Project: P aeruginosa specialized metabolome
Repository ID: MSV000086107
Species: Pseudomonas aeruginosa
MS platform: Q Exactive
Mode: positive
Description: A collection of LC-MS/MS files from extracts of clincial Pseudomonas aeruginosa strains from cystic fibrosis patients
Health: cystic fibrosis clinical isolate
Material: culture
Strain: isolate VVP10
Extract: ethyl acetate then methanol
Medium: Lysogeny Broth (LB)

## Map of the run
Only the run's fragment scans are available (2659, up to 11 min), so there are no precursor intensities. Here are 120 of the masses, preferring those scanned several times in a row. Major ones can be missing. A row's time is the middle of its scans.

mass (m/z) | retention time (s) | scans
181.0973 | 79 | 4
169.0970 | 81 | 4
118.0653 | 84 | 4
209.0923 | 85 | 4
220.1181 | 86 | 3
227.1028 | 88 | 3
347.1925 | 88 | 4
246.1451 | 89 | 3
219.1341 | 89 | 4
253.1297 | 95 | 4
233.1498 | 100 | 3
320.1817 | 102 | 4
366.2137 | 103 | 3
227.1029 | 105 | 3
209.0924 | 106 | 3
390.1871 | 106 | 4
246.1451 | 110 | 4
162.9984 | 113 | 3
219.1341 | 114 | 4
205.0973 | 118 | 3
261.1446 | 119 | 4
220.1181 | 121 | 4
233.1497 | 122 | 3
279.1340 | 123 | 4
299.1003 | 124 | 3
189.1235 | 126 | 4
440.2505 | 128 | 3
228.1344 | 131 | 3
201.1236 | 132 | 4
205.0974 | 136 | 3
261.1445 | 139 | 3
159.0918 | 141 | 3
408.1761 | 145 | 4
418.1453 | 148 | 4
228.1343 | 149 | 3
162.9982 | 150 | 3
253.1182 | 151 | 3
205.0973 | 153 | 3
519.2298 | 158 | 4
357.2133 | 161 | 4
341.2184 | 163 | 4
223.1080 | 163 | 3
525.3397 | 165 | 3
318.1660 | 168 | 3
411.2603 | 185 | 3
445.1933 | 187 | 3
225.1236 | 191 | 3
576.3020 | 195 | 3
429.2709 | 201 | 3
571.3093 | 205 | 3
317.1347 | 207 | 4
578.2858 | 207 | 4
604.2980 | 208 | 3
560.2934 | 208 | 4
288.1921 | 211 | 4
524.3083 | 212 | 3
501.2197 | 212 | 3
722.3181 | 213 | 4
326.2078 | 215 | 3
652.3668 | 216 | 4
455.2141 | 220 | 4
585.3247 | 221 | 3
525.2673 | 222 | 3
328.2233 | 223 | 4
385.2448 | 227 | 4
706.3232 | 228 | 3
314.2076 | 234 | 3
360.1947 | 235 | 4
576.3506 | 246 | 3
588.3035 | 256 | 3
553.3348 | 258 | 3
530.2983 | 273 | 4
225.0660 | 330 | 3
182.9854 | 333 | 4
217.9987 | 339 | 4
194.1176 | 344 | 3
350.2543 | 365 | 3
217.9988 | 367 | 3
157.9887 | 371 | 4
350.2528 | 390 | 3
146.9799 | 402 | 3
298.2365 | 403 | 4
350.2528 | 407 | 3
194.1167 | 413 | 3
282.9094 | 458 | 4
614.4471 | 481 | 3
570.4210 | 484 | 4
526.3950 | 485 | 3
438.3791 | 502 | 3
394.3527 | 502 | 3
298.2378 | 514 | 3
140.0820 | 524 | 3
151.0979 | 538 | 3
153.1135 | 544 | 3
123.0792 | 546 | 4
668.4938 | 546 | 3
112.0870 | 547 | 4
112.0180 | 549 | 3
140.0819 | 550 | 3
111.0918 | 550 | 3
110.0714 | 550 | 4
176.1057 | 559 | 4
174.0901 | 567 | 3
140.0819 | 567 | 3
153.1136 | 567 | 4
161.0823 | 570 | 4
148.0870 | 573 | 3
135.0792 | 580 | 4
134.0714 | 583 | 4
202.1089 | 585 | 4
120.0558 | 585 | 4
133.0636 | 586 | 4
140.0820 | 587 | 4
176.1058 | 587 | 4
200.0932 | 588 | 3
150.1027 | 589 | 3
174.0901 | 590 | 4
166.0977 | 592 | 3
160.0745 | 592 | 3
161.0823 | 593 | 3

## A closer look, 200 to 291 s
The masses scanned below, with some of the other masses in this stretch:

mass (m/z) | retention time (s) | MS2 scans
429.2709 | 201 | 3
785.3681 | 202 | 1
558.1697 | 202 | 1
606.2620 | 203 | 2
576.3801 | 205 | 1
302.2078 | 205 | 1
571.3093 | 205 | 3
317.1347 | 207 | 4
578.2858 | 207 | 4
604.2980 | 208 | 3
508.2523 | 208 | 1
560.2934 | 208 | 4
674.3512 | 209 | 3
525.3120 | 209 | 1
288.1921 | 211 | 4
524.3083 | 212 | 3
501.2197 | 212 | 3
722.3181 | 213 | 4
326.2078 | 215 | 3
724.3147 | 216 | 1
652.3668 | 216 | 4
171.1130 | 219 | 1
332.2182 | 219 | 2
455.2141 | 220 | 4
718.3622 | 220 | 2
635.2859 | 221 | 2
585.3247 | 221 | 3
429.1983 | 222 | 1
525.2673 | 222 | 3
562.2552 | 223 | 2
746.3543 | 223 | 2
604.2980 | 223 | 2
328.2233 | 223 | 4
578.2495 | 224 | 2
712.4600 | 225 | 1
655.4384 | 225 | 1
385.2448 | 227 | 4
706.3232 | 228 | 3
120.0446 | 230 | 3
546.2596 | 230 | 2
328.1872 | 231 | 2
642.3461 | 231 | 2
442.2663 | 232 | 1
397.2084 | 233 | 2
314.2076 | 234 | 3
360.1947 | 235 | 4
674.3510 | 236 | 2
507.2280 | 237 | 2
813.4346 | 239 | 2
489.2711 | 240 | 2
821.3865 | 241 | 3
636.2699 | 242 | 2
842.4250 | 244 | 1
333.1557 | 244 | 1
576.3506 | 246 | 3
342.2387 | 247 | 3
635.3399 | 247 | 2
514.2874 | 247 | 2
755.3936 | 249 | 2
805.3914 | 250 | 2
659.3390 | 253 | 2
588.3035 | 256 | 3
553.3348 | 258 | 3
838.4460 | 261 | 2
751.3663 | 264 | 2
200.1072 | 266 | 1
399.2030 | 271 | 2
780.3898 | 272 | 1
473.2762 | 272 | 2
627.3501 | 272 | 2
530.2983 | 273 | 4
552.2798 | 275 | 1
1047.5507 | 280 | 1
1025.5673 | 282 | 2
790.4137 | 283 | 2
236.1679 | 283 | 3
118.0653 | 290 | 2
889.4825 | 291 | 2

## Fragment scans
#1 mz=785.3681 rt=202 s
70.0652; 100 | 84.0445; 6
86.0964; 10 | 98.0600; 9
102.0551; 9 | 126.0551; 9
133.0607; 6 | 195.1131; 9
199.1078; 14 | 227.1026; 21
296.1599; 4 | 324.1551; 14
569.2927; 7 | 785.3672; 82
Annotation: Ion C33H53N8O14+, likely [M+H]+ of C33H52N8O14; structure open. (p = 0.97). Class: Polypeptides.
Possible structures for C33H52N8O14 [M+H]+ (probability):
  CC(C)CC(NC(=O)C(CCC(=O)O)NC(=O)C1CCCN1C(=O)C1CCCN1C(=O)C(CO)NC(=O)C(N)CCC(=O)O)C(=O)NC(CC(N)=O)C(=O)O (in silico), p=10%
  CCC(C)C(NC(=O)C(CCC(=O)O)NC(=O)C1CCCN1C(=O)C1CCCN1C(=O)C(CO)NC(=O)C(N)CCC(=O)O)C(=O)NC(CC(N)=O)C(=O)O (in silico), p=4%
  none of these, p=86%
Assigned peaks:
  70.0652 C4H8N+
  84.0445 C4H6NO+
  86.0964 C5H12N+
  98.0600 C5H8NO+
  102.0551 C4H8NO2+
  126.0551 C6H8NO2+
  133.0607 C4H9N2O3+
  195.1131 C10H15N2O2+
  199.1078 C9H15N2O3+
  227.1026 C10H15N2O4+
  296.1599 C14H22N3O4+
  324.1551 C15H22N3O5+
  785.3672 C33H53N8O14+ precursor

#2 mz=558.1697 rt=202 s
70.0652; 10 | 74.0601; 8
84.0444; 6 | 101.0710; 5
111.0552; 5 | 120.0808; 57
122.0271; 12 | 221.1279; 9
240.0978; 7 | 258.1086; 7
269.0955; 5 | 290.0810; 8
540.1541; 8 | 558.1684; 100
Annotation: Ion C22H32N5O8S2+, likely [M+H]+ of C22H31N5O8S2; structure open. (p = 0.74).
Possible structures for C22H31N5O8S2 [M+H]+ (probability):
  CC(O)C1NC(=O)C(CO)NC(=O)C(N)CSSCC(C(=O)O)NC(=O)C(Cc2ccccc2)NC1=O (in silico), p=10%
  none of these, p=90%
Assigned peaks:
  70.0652 C4H8N+
  74.0601 C3H8NO+
  84.0444 C4H6NO+
  101.0710 C4H9N2O+
  111.0552 C5H7N2O+
  120.0808 C8H10N+
  122.0271 C3H8NO2S+
  221.1279 C12H17N2O2+
  240.0978 C10H14N3O4+
  558.1684 C22H32N5O8S2+ precursor

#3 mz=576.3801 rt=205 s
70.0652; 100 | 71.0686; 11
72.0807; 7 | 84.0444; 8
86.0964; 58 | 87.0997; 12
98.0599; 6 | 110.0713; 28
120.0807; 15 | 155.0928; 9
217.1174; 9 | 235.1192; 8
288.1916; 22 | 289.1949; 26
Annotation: Ion formula C26H51N6O8+; adduct and structure open. What was isolated is the M+1 isotope of that ion. (p = 0.92)

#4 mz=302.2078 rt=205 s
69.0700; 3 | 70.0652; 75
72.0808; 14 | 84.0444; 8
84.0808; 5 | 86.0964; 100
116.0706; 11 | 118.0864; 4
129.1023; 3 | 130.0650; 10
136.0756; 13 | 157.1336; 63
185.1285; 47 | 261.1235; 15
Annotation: Ion C14H28N3O4+, likely [M+H]+ of C14H27N3O4; structure open. (p = 0.93).
Assigned peaks:
  70.0652 C4H8N+
  72.0808 C4H10N+
  84.0444 C4H6NO+
  84.0808 C5H10N+
  86.0964 C5H12N+
  116.0706 C5H10NO2+
  118.0864 C5H12NO2+
  130.0650 C9H8N+
  136.0756 C8H10NO+
  157.1336 C8H17N2O+
  185.1285 C9H17N2O2+

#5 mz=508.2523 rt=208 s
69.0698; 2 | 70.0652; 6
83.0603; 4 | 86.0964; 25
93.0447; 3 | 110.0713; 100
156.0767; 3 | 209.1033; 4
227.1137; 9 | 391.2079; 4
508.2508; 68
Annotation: Ion C22H34N7O7+, likely [M+H]+ of C22H33N7O7; structure open. (p = 0.92).
Possible structures for C22H33N7O7 [M+H]+ (probability):
  CCC(C)C(NC(=O)CNC(=O)C1CCC(=O)N1)C(=O)NC(Cc1cnc[nH]1)C(=O)NC(C)C(=O)O (in silico), p=18%
  none of these, p=82%
Assigned peaks:
  70.0652 C4H8N+
  86.0964 C5H12N+
  110.0713 C5H8N3+
  227.1137 C9H15N4O3+
  508.2508 C22H34N7O7+ precursor

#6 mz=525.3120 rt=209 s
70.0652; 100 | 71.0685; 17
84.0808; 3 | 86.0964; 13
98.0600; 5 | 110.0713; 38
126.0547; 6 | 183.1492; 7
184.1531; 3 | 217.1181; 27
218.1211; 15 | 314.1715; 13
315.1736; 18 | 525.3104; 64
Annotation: Ion C25H42N5O7+, likely [M+H]+ of C25H41N5O7; structure open. (p = 0.93) Class: Polypeptides. What was isolated is the M+1 isotope of that ion.

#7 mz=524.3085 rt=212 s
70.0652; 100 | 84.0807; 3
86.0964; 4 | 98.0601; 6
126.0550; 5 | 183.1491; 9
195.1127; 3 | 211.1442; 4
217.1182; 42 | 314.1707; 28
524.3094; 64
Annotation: Ion C25H42N5O7+, likely [M+H]+ of C25H41N5O7; structure open. (p = 0.96). Class: Polypeptides.
Possible structures for C25H41N5O7 [M+H]+ (probability):
  CCC(C)C(NC(=O)C1CCCN1)C(=O)N1CCCC1C(=O)N1CCCC1C(=O)NC(C(=O)O)C(C)O (in silico), p=13%
  none of these, p=87%
Assigned peaks:
  70.0652 C4H8N+
  86.0964 C5H12N+
  98.0601 C5H8NO+
  126.0550 C6H8NO2+
  183.1491 C10H19N2O+
  211.1442 C11H19N2O2+
  217.1182 C9H17N2O4+
  314.1707 C14H24N3O5+
  524.3094 C25H42N5O7+ precursor

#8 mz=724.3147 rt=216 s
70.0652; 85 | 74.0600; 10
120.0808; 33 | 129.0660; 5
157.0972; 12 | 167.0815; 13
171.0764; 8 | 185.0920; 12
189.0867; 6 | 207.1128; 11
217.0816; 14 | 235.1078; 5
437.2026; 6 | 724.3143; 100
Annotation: Ion C31H46N7O13+, likely [M+H]+ of C31H45N7O13; structure open. (p = 0.93). Class: Polypeptides.
Possible structures for C31H45N7O13 [M+H]+ (probability):
  CC(NC(=O)C(CC(=O)O)NC(=O)C(N)C(C)O)C(=O)N1CCCC1C(=O)NC(CO)C(=O)NC(Cc1ccccc1)C(=O)NC(CO)C(=O)O (in silico), p=20%
  none of these, p=80%
Assigned peaks:
  70.0652 C4H8N+
  74.0600 C3H8NO+
  120.0808 C8H10N+
  129.0660 C5H9N2O2+
  157.0972 C7H13N2O2+
  167.0815 C8H11N2O2+
  171.0764 C7H11N2O3+
  185.0920 C8H13N2O3+
  189.0867 C7H13N2O4+
  207.1128 C11H15N2O2+
  217.0816 C8H13N2O5+
  235.1078 C12H15N2O3+
  724.3143 C31H46N7O13+ precursor

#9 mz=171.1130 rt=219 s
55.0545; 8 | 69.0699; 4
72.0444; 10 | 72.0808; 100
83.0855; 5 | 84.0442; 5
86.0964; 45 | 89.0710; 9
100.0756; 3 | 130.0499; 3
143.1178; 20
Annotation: Ion formula C8H15N2O2+; adduct and structure open. (p = 1.00).
Assigned peaks:
  55.0545 C4H7+
  72.0444 C3H6NO+ (loss of C5H9NO)
  72.0808 C4H10N+ (loss of C4H5NO2)
  83.0855 C6H11+ (loss of C2H4N2O2)
  84.0442 C4H6NO+ (loss of C4H9NO)
  86.0964 C5H12N+ (loss of C3H3NO2)
  89.0710 C3H9N2O+ (loss of C5H6O)
  143.1178 C7H15N2O+ (loss of CO)

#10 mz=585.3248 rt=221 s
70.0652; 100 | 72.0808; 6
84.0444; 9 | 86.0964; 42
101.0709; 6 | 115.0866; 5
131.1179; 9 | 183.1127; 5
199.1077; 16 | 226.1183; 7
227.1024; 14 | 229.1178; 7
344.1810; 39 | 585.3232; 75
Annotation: Ion C26H45N6O9+, likely [M+H]+ of C26H44N6O9; structure open. (p = 0.97).
Possible structures for C26H44N6O9 [M+H]+ (probability):
  CC(C)CC(N)C(=O)NC(CCC(N)=O)C(=O)N1CCCC1C(=O)NC(CCC(=O)O)C(=O)NC(C(=O)O)C(C)C (in silico), p=10%
  none of these, p=90%
Assigned peaks:
  70.0652 C4H8N+
  72.0808 C4H10N+
  84.0444 C4H6NO+
  86.0964 C5H12N+
  101.0709 C4H9N2O+
  115.0866 C5H11N2O+
  131.1179 C6H15N2O+
  183.1127 C9H15N2O2+
  199.1077 C9H15N2O3+
  226.1183 C10H16N3O3+
  227.1024 C10H15N2O4+
  229.1178 C10H17N2O4+
  344.1810 C15H26N3O6+
  585.3232 C26H45N6O9+ precursor

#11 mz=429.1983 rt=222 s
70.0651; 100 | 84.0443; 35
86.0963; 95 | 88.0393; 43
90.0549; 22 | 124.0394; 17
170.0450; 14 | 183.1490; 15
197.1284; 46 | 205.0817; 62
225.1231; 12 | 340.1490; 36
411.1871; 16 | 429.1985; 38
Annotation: Ion C18H29N4O8+, likely [M+H]+ of C18H28N4O8; structure open. (p = 0.97). Class: Polypeptides.
Assigned peaks:
  70.0651 C4H8N+
  84.0443 C4H6NO+
  86.0963 C5H12N+
  88.0393 C3H6NO2+
  90.0549 C3H8NO2+
  124.0394 C6H6NO2+
  170.0450 C7H8NO4+
  183.1490 C10H19N2O+
  197.1284 C10H17N2O2+
  205.0817 C7H13N2O5+
  225.1231 C11H17N2O3+
  340.1490 C15H22N3O6+ (loss of C3H7NO2)
  411.1871 C18H27N4O7+ (loss of H2O)
  429.1985 C18H29N4O8+ precursor

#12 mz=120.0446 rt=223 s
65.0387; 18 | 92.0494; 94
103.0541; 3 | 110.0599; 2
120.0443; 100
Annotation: Likely 2-Aminobenzoic acid, Nc1ccccc1C(=O)O (C7H7NO2, [M+H-H2O]+). (p = 0.78).
Possible structures for C7H7NO2 [M+H-H2O]+ (probability):
  2-Aminobenzoic acid, Nc1ccccc1C(=O)O, p=78%
  none of these, p=22%
Assigned peaks:
  65.0387 C5H5+ (loss of C2HNO)
  92.0494 C6H6N+ (loss of CO)
  120.0443 C7H6NO+ precursor

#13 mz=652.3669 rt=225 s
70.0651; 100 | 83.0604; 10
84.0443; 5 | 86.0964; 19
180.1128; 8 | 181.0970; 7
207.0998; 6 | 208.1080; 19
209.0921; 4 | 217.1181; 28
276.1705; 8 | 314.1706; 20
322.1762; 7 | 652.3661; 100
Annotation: Ion formula C30H50N7O9+; adduct and structure open. (p = 0.94).
Assigned peaks:
  70.0651 C4H8N+
  83.0604 C4H7N2+
  84.0443 C4H6NO+
  86.0964 C5H12N+
  180.1128 C9H14N3O+
  181.0970 C9H13N2O2+
  208.1080 C10H14N3O2+
  209.0921 C10H13N2O3+
  217.1181 C9H17N2O4+
  276.1705 C15H22N3O2+
  314.1706 C14H24N3O5+
  652.3661 C30H50N7O9+ precursor

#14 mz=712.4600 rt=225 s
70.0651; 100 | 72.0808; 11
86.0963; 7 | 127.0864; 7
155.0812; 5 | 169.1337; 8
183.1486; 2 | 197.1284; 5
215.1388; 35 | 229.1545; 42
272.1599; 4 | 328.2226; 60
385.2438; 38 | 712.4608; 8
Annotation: Ion C34H62N7O9+, likely [M+H]+ of C34H61N7O9; structure open. (p = 0.80).
Assigned peaks:
  70.0651 C4H8N+
  72.0808 C4H10N+
  86.0963 C5H12N+
  127.0864 C6H11N2O+
  155.0812 C7H11N2O2+
  169.1337 C9H17N2O+
  197.1284 C10H17N2O2+
  215.1388 C10H19N2O3+
  229.1545 C11H21N2O3+
  328.2226 C16H30N3O4+
  712.4608 C34H62N7O9+ precursor

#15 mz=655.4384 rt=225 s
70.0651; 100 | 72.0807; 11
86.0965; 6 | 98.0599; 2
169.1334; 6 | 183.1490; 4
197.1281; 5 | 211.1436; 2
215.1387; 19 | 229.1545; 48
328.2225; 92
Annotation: Ion formula C32H59N6O8+; adduct and structure open. (p = 1.00).
Assigned peaks:
  70.0651 C4H8N+
  72.0807 C4H10N+
  86.0965 C5H12N+
  169.1334 C9H17N2O+
  197.1281 C10H17N2O2+
  215.1387 C10H19N2O3+
  229.1545 C11H21N2O3+
  328.2225 C16H30N3O4+

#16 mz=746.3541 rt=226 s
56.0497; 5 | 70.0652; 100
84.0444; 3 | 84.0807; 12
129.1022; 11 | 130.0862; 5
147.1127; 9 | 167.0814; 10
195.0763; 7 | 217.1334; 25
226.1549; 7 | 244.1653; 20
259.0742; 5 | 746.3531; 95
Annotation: Ion formula C35H52N7O9S+; adduct and structure open. (p = 0.98). Class: Polypeptides.
Assigned peaks:
  56.0497 C3H6N+
  70.0652 C4H8N+
  84.0807 C5H10N+
  129.1022 C6H13N2O+
  130.0862 C6H12NO2+
  147.1127 C6H15N2O2+
  167.0814 C8H11N2O2+
  195.0763 C9H11N2O3+
  217.1334 C13H17N2O+
  226.1549 C11H20N3O2+
  244.1653 C11H22N3O3+
  259.0742 C10H15N2O4S+
  746.3531 C35H52N7O9S+ precursor

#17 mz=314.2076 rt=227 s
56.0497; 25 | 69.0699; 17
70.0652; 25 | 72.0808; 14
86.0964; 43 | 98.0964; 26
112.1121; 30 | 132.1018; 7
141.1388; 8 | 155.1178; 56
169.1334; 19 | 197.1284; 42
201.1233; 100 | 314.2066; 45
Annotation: Ion C15H28N3O4+, likely [M+H]+ of C15H27N3O4; structure open. (p = 0.78). Class: Carboxylic acids and derivatives.
Assigned peaks:
  56.0497 C3H6N+
  69.0699 C5H9+
  70.0652 C4H8N+
  72.0808 C4H10N+
  86.0964 C5H12N+
  98.0964 C6H12N+
  112.1121 C7H14N+
  132.1018 C6H14NO2+
  141.1388 C8H17N2+
  155.1178 C8H15N2O+
  169.1334 C9H17N2O+
  197.1284 C10H17N2O2+
  201.1233 C9H17N2O3+
  314.2066 C15H28N3O4+ precursor

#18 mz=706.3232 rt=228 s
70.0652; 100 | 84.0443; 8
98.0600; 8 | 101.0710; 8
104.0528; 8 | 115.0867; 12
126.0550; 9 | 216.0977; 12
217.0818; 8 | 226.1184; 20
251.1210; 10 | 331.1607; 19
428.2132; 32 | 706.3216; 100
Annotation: Ion C32H48N7O9S+, likely [M+H]+ of C32H47N7O9S; structure open. (p = 0.97). Class: Polypeptides.
Possible structures for C32H47N7O9S [M+H]+ (probability):
  CSCCC(N)C(=O)NC(Cc1ccccc1)C(=O)N1CCCC1C(=O)N1CCCC1C(=O)NC(CCC(N)=O)C(=O)NC(CO)C(=O)O (in silico), p=18%
  none of these, p=82%
Assigned peaks:
  70.0652 C4H8N+
  84.0443 C4H6NO+
  98.0600 C5H8NO+
  101.0710 C4H9N2O+
  104.0528 C4H10NS+
  115.0867 C5H11N2O+
  126.0550 C6H8NO2+
  216.0977 C8H14N3O4+
  217.0818 C8H13N2O5+
  226.1184 C10H16N3O3+
  251.1210 C13H19N2OS+
  331.1607 C13H23N4O6+
  428.2132 C18H30N5O7+
  706.3216 C32H48N7O9S+ precursor

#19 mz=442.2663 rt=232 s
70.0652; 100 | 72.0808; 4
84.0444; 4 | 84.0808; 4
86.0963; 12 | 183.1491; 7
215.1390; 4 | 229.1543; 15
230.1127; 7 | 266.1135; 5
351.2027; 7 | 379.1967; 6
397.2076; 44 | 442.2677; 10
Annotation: Ion C20H36N5O6+, likely [M+H]+ of C20H35N5O6; structure open. (p = 0.83).
Assigned peaks:
  70.0652 C4H8N+
  84.0444 C4H6NO+
  84.0808 C5H10N+
  86.0963 C5H12N+
  183.1491 C10H19N2O+
  215.1390 C10H19N2O3+
  229.1543 C11H21N2O3+
  230.1127 C9H16N3O4+
  266.1135 C12H16N3O4+
  351.2027 C17H27N4O4+ (loss of C3H9NO2)
  379.1967 C18H27N4O5+
  397.2076 C18H29N4O6+ (loss of C2H7N)
  442.2677 C20H36N5O6+ precursor

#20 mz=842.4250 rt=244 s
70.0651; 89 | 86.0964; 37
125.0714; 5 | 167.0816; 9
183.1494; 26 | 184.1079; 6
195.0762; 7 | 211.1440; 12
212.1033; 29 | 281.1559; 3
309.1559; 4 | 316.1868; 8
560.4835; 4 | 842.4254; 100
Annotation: Ion C36H60N9O14+, likely [M+H]+ of C36H59N9O14; structure open. (p = 0.80).
Assigned peaks:
  70.0651 C4H8N+
  86.0964 C5H12N+
  125.0714 C6H9N2O+
  167.0816 C8H11N2O2+
  183.1494 C10H19N2O+
  184.1079 C8H14N3O2+
  195.0762 C9H11N2O3+
  211.1440 C11H19N2O2+
  212.1033 C9H14N3O3+
  842.4254 C36H60N9O14+ precursor

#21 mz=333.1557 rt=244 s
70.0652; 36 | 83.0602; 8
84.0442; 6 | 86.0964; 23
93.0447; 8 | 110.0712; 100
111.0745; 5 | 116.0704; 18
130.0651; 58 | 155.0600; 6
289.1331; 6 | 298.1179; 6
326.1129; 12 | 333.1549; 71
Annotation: Best ion formula, uncertain: C16H21N4O4+. (p = 0.65). Class: Carboxylic acids and derivatives.
Assigned peaks:
  70.0652 C4H8N+
  83.0602 C4H7N2+
  84.0442 C4H6NO+
  86.0964 C5H12N+
  93.0447 C5H5N2+
  110.0712 C5H8N3+
  116.0704 C5H10NO2+
  130.0651 C9H8N+
  155.0600 C10H7N2+
  298.1179 C16H16N3O3+ (loss of H2O + NH3)
  333.1549 C16H21N4O4+ precursor

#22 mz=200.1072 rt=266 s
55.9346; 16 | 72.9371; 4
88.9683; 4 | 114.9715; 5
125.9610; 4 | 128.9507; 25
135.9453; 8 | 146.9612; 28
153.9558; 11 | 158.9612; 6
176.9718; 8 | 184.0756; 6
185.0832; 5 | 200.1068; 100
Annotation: Best ion formula, uncertain: C13H14NO+. This spectrum alone may not be enough to confirm it.

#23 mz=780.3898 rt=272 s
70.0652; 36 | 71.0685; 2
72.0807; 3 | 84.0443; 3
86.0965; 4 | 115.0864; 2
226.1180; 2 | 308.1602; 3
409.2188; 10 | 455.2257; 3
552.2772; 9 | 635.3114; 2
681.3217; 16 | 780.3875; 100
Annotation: Ion C37H55N7NaO10+, likely [M+Na]+ of C37H55N7O10; structure open. (p = 0.85).
Assigned peaks:
  70.0652 C4H8N+
  72.0807 C4H10N+
  84.0443 C4H6NO+
  86.0965 C5H12N+
  115.0864 C5H11N2O+
  226.1180 C10H16N3O3+
  780.3875 C37H55N7NaO10+ precursor

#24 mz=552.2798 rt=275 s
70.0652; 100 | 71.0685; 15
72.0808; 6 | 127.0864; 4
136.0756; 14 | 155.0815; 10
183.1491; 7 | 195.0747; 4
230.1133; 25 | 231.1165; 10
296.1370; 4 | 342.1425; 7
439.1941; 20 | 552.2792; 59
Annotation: Ion C27H39N5NaO6+, likely [M+Na]+ of C27H39N5O6; structure open. A better scan would help confirm this. (p = 0.87).
Possible structures for C27H39N5O6 [M+Na]+ (probability):
  CCC(C)C(NC(=O)C1CCCN1C(=O)C(Cc1ccccc1)NC(=O)CNC(=O)C1CCCN1)C(=O)O (in silico), p=6%
  CCC(C)C(NC(=O)C1CCCN1C(=O)C(Cc1ccccc1)NC(=O)C1CCCN1C(=O)CN)C(=O)O, p=4%
  none of these, p=90%
Assigned peaks:
  70.0652 C4H8N+
  72.0808 C4H10N+
  127.0864 C6H11N2O+
  136.0756 C8H10NO+
  155.0815 C7H11N2O2+
  183.1491 C10H19N2O+
  230.1133 C9H16N3O4+
  296.1370 C15H19N3NaO2+
  342.1425 C16H21N3NaO4+
  439.1941 C21H28N4NaO5+
  552.2792 C27H39N5NaO6+ precursor

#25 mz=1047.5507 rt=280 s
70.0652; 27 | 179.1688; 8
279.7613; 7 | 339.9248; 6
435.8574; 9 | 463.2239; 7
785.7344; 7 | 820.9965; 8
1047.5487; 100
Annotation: Best ion formula, uncertain: C50H76N10NaO13+. Another ion of the same compound would help confirm this.

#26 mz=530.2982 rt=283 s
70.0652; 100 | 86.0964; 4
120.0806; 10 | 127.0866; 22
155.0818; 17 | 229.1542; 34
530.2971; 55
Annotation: Comes out with scan 24, and together they fit one molecule, C27H39N5O6, as [M+Na]+ there and [M+H]+ here. So this ion is probably C27H40N5O6+.
Possible structures for C27H39N5O6 [M+H]+ (probability):
  CC(C)CC(NC(=O)C1CCCN1C(=O)C(Cc1ccccc1)NC(=O)C1CCCN1C(=O)CN)C(=O)O, p=26%
  CCC(C)C(NC(=O)C1CCCN1C(=O)C(Cc1ccccc1)NC(=O)C1CCCN1C(=O)CN)C(=O)O, p=21%
  none of these, p=53%
Assigned peaks:
  70.0652 C4H8N+
  86.0964 C5H12N+
  120.0806 C8H10N+
  127.0866 C6H11N2O+
  155.0818 C7H11N2O2+
  229.1542 C11H21N2O3+
  530.2971 C27H40N5O6+ precursor

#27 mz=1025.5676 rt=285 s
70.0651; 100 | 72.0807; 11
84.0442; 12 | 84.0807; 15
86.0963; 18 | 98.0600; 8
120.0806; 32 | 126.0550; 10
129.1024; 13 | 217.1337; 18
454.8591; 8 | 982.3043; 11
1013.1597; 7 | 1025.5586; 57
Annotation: Fragments with one fitting formula: 129.1024 C6H13N2O+, 126.0550 C6H8NO2+, 120.0806 C8H10N+, 98.0600 C5H8NO+, 86.0963 C5H12N+, 84.0807 C5H10N+, 84.0442 C4H6NO+, 72.0807 C4H10N+, 70.0651 C4H8N+. Often a marker: 120.0806 (phenylalanine immonium), 86.0963 (leucine or isoleucine immonium), 70.0651 (proline immonium); isomers are possible. Formula: undetermined. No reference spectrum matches.

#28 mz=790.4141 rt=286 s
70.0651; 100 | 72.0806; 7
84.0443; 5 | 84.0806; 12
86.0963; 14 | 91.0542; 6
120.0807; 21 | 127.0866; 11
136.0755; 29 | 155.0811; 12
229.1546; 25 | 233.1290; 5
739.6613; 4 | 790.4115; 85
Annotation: [M+H]+ of C41H55N7O9; a weak lead is CCC(C)C(NC(=O)C1CCCN1C(=O)CNC(=O)C1CCCN1C(=O)C(Cc1ccccc1)NC(=O)C1CCCN1C(=O)C(N)Cc1ccc(O)cc1)C(=O)O or something close to it. A better scan would help confirm this. (p = 0.58).
Assigned peaks:
  70.0651 C4H8N+
  72.0806 C4H10N+
  84.0443 C4H6NO+
  84.0806 C5H10N+
  86.0963 C5H12N+
  91.0542 C7H7+
  120.0807 C8H10N+
  127.0866 C6H11N2O+
  136.0755 C8H10NO+
  155.0811 C7H11N2O2+
  229.1546 C11H21N2O3+
  233.1290 C13H17N2O2+
  790.4115 C41H56N7O9+ precursor

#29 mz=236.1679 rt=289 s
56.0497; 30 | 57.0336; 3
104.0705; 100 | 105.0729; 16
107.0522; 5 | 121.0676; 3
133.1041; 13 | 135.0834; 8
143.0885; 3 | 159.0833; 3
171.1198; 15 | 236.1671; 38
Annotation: Candidate ion formulas, none certain: C11H26NO2S+, score 0.87. If right, neutral C11H25NO2S, [M+H]+. If C11H26NO2S+: fragment formulas: 171.1198 C10H19S+, 135.0834 C6H15OS+, 133.1041 C7H17S+, 107.0522 C4H11OS+, 104.0705 C4H10NO2+, 56.0497 C3H6N+. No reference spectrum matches.

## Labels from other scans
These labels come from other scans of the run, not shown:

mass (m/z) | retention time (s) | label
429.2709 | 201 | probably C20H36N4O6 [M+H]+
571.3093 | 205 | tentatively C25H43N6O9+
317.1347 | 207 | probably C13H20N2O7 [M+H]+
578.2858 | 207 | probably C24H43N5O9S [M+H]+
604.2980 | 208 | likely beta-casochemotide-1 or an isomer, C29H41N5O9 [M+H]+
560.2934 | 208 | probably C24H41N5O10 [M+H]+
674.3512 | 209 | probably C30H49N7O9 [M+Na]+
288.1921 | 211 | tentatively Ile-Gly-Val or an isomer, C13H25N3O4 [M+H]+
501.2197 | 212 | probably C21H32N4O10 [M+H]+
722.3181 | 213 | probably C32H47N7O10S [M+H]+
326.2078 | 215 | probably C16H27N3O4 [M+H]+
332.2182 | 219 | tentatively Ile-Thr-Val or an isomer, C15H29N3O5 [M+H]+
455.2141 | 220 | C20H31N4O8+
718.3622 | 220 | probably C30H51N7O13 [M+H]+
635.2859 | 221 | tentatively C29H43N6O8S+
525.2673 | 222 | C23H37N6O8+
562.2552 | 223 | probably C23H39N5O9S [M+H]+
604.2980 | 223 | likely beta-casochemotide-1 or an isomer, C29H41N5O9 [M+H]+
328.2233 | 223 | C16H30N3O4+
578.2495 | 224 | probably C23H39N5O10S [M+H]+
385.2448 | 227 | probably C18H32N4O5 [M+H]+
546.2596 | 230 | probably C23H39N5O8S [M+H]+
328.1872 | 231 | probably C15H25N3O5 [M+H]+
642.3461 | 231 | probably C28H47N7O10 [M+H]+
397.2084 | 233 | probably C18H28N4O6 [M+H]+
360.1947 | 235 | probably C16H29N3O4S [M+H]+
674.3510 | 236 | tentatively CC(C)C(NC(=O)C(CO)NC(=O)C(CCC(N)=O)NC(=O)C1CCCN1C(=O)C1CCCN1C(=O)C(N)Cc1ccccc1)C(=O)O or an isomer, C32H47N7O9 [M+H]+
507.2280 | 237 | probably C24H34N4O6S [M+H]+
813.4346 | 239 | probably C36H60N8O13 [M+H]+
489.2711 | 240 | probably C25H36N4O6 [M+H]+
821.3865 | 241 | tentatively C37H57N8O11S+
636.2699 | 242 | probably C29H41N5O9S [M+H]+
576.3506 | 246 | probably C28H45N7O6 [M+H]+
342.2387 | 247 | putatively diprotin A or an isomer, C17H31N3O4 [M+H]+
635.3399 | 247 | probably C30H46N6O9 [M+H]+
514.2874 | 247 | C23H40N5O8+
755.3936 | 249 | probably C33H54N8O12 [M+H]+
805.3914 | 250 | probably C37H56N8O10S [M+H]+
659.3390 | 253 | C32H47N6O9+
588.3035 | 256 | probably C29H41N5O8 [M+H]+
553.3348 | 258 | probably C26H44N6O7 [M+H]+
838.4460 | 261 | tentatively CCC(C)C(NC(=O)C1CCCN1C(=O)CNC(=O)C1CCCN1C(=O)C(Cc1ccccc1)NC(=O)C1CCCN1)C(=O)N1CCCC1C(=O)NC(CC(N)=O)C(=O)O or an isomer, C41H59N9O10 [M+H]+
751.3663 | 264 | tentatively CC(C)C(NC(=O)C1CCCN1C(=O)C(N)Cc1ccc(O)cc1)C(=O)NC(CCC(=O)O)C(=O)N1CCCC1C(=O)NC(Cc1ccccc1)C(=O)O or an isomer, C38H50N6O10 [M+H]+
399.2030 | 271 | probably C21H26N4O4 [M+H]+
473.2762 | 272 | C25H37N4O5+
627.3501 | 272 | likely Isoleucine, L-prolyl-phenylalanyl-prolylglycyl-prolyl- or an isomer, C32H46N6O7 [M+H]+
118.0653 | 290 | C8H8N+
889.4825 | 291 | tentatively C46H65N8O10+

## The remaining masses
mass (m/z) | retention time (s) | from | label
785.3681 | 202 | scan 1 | probably C33H52N8O14 [M+H]+
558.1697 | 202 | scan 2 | probably C22H31N5O8S2 [M+H]+
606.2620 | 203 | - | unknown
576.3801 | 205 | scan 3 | perhaps an isotope peak of C26H51N6O8+
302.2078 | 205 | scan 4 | probably C14H27N3O4 [M+H]+
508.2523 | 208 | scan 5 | probably C22H33N7O7 [M+H]+
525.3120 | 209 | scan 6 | perhaps an isotope peak of C25H42N5O7+
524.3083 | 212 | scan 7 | probably C25H41N5O7 [M+H]+
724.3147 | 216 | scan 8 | probably C31H45N7O13 [M+H]+
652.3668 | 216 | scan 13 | C30H50N7O9+
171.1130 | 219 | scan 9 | C8H15N2O2+
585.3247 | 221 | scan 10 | probably C26H44N6O9 [M+H]+
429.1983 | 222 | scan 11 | probably C18H28N4O8 [M+H]+
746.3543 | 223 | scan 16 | C35H52N7O9S+
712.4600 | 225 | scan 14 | probably C34H61N7O9 [M+H]+
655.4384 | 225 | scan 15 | C32H59N6O8+
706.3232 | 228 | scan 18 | probably C32H47N7O9S [M+H]+
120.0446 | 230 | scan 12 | likely 2-Aminobenzoic acid, C7H7NO2 [M+H-H2O]+
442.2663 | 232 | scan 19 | probably C20H35N5O6 [M+H]+
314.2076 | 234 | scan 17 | probably C15H27N3O4 [M+H]+
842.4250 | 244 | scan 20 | probably C36H59N9O14 [M+H]+
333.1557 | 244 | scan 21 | tentatively C16H21N4O4+
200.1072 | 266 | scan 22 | tentatively C13H14NO+
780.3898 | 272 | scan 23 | probably C37H55N7O10 [M+Na]+
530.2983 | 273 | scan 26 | probably C27H39N5O6 [M+H]+
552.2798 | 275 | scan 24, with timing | probably [M+Na]+ of the molecule that gives 530.2983 (C27H39N5O6)
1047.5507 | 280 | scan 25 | tentatively C50H76N10NaO13+
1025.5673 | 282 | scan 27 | unknown
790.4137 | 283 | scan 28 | tentatively CCC(C)C(NC(=O)C1CCCN1C(=O)CNC(=O)C1CCCN1C(=O)C(Cc1ccccc1)NC(=O)C1CCCN1C(=O)C(N)Cc1ccc(O)cc1)C(=O)O or an isomer, C41H55N7O9 [M+H]+
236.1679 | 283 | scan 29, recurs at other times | unknown (perhaps background, or a peak's tail)

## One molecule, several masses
- At 273 s, 2 masses probably come from one molecule, C27H39N5O6: 530.2983 [M+H]+ and 552.2798 [M+Na]+.